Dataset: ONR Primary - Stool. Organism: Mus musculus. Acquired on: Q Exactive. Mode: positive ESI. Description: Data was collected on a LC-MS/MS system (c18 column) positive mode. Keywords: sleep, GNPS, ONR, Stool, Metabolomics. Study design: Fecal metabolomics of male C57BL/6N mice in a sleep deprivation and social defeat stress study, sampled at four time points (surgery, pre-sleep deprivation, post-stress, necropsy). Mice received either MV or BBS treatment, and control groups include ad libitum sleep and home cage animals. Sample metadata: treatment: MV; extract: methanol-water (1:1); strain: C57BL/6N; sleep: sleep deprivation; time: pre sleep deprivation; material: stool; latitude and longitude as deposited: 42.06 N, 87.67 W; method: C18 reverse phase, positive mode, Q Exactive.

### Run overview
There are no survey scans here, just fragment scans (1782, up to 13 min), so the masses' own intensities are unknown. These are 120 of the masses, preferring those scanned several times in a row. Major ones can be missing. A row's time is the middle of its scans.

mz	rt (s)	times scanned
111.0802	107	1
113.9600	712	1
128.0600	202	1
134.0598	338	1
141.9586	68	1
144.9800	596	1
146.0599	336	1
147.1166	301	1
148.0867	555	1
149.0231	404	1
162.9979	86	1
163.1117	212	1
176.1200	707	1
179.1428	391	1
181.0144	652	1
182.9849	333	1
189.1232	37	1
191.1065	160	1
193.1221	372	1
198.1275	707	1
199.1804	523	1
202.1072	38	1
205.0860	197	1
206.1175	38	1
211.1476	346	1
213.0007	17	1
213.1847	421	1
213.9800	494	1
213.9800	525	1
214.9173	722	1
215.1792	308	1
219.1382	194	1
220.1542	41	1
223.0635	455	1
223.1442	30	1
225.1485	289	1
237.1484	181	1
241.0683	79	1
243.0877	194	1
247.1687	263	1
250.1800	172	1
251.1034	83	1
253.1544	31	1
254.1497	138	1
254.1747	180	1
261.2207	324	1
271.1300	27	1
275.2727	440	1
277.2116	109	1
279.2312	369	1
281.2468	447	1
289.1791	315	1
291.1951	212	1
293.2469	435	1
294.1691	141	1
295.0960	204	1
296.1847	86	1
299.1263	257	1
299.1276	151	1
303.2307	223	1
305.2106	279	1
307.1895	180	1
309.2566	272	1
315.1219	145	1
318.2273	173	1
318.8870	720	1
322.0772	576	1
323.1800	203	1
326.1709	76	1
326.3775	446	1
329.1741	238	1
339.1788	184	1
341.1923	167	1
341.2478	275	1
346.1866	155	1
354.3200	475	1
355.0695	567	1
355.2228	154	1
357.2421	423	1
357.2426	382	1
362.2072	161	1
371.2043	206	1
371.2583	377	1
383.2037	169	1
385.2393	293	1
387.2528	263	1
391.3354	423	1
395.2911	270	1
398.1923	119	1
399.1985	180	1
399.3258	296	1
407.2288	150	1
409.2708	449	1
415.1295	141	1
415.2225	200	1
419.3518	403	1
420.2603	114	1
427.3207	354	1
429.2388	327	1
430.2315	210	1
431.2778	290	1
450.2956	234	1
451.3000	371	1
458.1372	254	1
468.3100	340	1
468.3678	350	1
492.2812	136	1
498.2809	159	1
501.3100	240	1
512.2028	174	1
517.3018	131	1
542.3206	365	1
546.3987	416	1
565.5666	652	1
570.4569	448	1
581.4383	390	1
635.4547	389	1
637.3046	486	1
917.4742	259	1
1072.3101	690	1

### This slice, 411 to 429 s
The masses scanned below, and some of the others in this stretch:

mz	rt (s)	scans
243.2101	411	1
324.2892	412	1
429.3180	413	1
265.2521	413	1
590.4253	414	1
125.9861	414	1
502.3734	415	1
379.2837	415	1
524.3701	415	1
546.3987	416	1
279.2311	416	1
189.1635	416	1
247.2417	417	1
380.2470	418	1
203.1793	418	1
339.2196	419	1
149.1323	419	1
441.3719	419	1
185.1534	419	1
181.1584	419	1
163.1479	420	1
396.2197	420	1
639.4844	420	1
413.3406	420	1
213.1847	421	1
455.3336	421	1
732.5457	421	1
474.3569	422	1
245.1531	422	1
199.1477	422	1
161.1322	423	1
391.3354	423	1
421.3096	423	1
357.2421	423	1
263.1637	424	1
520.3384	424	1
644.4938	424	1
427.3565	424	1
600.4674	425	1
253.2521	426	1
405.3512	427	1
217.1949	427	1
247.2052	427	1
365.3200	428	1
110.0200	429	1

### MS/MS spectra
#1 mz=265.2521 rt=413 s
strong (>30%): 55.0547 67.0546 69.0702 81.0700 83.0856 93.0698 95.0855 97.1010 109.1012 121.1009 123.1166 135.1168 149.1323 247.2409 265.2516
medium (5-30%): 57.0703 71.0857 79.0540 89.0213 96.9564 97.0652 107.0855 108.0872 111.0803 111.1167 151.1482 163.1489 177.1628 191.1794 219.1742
[M+H-H2O]+ of FA 18:1, C18H34O2; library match, given at the level the spectrum supports. The chain is known only by its carbons and double bonds. (fatty acid)

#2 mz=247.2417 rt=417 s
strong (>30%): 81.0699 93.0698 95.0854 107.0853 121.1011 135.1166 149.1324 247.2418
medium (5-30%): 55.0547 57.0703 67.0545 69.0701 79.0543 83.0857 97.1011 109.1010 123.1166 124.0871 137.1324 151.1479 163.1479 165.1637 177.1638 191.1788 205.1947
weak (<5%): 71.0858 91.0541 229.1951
Elutes with scan 1, and together they fit one molecule, C18H34O2, as [M+H-H2O]+ there and [M+H-2H2O]+ here. The ion is then C18H31+.

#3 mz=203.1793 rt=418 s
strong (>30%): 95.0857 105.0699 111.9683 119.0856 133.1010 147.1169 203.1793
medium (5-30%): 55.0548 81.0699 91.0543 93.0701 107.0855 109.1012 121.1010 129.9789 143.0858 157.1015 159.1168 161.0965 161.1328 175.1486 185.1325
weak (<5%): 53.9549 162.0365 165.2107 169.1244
Ion formula C15H23+; adduct and structure open. (p = 1.00)

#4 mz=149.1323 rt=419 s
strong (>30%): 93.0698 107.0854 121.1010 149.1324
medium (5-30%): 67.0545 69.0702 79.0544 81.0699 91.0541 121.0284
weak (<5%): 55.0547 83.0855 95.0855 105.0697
Ion formula C11H17+; adduct and structure open. Possibly formed in the source. (p = 1.00)

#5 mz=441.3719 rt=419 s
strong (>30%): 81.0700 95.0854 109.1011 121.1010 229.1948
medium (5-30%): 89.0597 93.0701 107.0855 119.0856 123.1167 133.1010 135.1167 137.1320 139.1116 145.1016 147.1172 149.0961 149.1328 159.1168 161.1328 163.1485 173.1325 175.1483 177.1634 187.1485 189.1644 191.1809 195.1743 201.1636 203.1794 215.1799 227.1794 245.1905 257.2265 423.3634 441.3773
Likely formula C30H48O2 ([M+H]+, ion C30H49O2+). (p = 0.81). Likely class: Prenol lipids.
Ranked candidates: Soyaspongenol C, CC1(C)C=CC2(C)CCC3(C)C(=CCC4C5(C)CCC(O)C(C)(CO)C5CCC43C)C2C1 as [M+H]+ 23%; soyasapogenol B, CC1(C)CC(O)C2(C)CCC3(C)C(=CCC4C5(C)CCC(O)C(C)(CO)C5CCC43C)C2C1 as [M+H-H2O]+ 8%; CC1C(=O)CCC2C1(C)CCC1C2(C)CCC2(C)C3CC(C)(CO)CCC3(CO)CCC12C as [M+H-H2O]+ 3%; not listed 66%

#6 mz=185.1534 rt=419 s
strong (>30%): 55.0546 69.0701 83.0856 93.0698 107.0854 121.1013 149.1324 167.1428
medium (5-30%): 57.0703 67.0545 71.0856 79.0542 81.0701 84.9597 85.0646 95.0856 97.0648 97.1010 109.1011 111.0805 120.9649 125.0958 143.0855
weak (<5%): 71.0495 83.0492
[M+H]+ of C11H20O2; probably delta-Undecalactone, CCCCCCC1CCCC(=O)O1 or a near isomer. (p = 0.79).
Ranked candidates: delta-Undecalactone, CCCCCCC1CCCC(=O)O1 as [M+H]+ 31%; 11-hydroxyundecanoic acid, O=C(O)CCCCCCCCCCO as [M+H-H2O]+ 6%; CCCCCCC1(C)CCC(=O)O1 as [M+H]+ 4%; not listed 59%

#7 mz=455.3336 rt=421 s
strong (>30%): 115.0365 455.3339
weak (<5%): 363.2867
Likely formula C24H48O6 ([M+Na]+, ion C24H48NaO6+). (p = 1.00) Likely class: Fatty Acyls.

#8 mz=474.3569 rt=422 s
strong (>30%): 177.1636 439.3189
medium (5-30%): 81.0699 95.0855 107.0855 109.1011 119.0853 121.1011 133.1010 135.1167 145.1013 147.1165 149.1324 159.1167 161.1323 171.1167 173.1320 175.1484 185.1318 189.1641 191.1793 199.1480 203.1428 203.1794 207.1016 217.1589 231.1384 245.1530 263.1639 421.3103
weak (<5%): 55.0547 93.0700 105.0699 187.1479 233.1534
Ion formula C29H48NO4+; adduct and structure open. (p = 1.00)

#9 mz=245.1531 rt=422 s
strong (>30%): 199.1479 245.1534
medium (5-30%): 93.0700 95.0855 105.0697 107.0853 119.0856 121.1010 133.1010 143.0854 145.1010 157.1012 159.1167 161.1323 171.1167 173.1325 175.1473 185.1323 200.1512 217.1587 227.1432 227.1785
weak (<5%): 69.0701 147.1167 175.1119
Ion formula C16H21O2+; adduct and structure open. (p = 0.99)

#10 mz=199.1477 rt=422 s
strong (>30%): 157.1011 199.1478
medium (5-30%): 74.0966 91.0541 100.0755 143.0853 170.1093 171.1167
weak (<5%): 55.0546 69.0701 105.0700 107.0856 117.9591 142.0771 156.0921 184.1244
Ion formula C15H19+; adduct and structure open. (p = 1.00)

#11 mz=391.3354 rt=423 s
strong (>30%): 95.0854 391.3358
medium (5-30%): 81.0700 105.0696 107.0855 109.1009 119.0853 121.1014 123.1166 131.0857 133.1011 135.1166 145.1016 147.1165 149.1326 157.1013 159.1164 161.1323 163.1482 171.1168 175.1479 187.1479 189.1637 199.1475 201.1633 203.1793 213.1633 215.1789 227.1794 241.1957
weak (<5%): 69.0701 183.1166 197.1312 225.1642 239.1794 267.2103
Ion formula C29H43+; adduct and structure open. This ion alone may not settle the call. (p = 0.95)

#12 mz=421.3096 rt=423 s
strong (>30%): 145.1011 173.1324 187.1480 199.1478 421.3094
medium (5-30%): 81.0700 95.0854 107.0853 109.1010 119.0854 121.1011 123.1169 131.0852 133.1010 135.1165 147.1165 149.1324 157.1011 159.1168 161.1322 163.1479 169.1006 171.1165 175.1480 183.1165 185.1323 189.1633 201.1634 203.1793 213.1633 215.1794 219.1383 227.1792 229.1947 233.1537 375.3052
Ion formula C29H41O2+; adduct and structure open. (p = 0.99)

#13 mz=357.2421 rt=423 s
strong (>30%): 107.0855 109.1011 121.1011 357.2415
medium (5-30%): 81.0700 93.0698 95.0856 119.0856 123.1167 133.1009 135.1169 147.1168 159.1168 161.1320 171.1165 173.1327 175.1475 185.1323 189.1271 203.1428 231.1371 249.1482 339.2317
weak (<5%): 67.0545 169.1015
Ion formula C23H33O3+; adduct and structure open. (p = 0.99)

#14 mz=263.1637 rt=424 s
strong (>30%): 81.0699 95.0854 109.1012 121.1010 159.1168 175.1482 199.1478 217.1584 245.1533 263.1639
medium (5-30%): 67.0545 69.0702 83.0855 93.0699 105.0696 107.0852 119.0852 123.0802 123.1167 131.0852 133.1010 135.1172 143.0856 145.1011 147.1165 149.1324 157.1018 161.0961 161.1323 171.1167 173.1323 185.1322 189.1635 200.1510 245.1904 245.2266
Ion formula C16H23O3+; adduct and structure open. (p = 1.00)

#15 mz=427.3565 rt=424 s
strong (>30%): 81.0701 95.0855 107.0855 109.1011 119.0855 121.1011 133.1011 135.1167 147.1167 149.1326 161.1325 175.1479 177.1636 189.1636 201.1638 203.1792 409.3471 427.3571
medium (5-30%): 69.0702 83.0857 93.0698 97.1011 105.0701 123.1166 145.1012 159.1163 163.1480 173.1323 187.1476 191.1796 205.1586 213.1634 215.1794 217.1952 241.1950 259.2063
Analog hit: 24(S)-hydroxycholesterol | CC(C)C(O)CCC(C)C1CCC2C3CC=C4CC(O)CCC4(C)C3CCC12C | [M+H-H2O]+ | delta +42.0106 | +C2H2O. Ion formula C29H47O2+.

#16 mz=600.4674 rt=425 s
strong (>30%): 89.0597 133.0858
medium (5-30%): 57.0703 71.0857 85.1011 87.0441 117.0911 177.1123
C30H62O10, seen as [M+NH4]+. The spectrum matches Polidocanol, CCCCCCCCCCCCOCCOCCOCCOCCOCCOCCOCCOCCOCCO (MSI level 2). Branching and double-bond position are not determined by this spectrum. Belongs to Organic oxygen compounds > Organooxygen compounds.

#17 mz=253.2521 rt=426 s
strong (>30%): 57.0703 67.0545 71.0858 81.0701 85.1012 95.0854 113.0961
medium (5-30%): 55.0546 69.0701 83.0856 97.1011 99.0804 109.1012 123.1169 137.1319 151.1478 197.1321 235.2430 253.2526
Ion formula C17H33O+; adduct and structure open. (p = 1.00)

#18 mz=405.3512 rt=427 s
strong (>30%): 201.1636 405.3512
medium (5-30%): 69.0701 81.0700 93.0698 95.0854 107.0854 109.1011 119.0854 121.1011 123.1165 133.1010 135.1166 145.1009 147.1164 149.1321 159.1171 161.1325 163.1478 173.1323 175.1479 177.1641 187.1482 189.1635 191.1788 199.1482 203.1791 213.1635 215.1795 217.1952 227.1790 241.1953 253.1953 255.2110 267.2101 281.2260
Ion formula C30H45+; adduct and structure open. (p = 0.98)

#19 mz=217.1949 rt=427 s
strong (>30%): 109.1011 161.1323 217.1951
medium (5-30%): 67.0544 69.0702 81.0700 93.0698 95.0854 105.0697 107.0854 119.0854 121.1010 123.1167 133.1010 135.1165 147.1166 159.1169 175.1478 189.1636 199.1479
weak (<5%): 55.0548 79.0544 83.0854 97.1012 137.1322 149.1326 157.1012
Ion formula C16H25+; adduct and structure open. (p = 1.00)

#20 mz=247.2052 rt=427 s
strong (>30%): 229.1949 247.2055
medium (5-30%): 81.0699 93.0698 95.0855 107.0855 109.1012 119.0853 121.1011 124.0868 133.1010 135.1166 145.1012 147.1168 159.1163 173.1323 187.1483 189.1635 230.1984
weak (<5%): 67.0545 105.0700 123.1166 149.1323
Ion formula C17H27O+; adduct and structure open. (p = 1.00).
Ranked candidates for C17H26O [M+H]+: CC(=O)CC1(C)C2CC3(CC=C2C)C(C)CCC13 13%; CCC=CCC=CCC=CCC=CCCC(C)=O (in silico) 3%; not listed 84%

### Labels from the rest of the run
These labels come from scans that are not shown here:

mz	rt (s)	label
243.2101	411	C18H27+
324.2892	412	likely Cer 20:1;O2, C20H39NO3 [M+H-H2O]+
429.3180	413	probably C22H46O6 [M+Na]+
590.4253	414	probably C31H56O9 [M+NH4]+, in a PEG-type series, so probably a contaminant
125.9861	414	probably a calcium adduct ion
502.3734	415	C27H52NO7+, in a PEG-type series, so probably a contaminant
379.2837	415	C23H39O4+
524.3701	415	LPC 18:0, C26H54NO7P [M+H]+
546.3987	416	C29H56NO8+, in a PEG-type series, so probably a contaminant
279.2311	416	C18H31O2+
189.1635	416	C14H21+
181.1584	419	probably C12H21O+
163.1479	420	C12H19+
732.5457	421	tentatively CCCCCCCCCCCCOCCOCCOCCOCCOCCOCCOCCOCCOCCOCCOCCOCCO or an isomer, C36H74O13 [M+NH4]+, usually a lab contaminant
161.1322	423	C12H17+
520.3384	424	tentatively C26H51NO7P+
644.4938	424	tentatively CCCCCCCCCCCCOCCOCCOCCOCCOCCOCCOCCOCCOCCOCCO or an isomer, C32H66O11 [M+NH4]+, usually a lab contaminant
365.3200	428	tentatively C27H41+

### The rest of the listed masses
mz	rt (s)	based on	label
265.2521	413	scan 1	putatively FA 18:1, C18H34O2 [M+H-H2O]+
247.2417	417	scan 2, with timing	probably [M+H-2H2O]+ of the molecule that gives 265.2521 (putatively FA 18:1)
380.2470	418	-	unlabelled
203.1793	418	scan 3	C15H23+
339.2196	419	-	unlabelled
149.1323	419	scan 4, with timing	probably [M+H-2H2O]+ of the molecule that gives 185.1534 (likely delta-Undecalactone or an isomer)
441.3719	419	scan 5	probably C30H48O2 [M+H]+
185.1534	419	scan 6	likely delta-Undecalactone or an isomer, C11H20O2 [M+H]+
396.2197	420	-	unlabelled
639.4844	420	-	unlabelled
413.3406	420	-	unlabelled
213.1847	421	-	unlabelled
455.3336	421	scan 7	probably C24H48O6 [M+Na]+
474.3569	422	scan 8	C29H48NO4+
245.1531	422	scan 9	C16H21O2+
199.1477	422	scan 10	C15H19+
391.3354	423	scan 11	probably C29H43+
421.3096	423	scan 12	C29H41O2+
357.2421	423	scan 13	C23H33O3+
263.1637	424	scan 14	C16H23O3+
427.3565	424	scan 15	C29H47O2+
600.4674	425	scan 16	putatively Polidocanol or an isomer, C30H62O10 [M+NH4]+, usually a lab contaminant
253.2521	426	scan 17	C17H33O+
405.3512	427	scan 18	C30H45+
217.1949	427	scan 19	C16H25+
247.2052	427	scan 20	C17H27O+
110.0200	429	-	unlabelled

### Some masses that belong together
- At 413 s, 2 masses probably come from one molecule, putatively FA 18:1 (C18H34O2): 265.2521 [M+H-H2O]+ and 247.2417 [M+H-2H2O]+.
- At 419 s, 2 masses probably come from one molecule, likely delta-Undecalactone or an isomer (C11H20O2): 185.1534 [M+H]+ and 149.1323 [M+H-2H2O]+.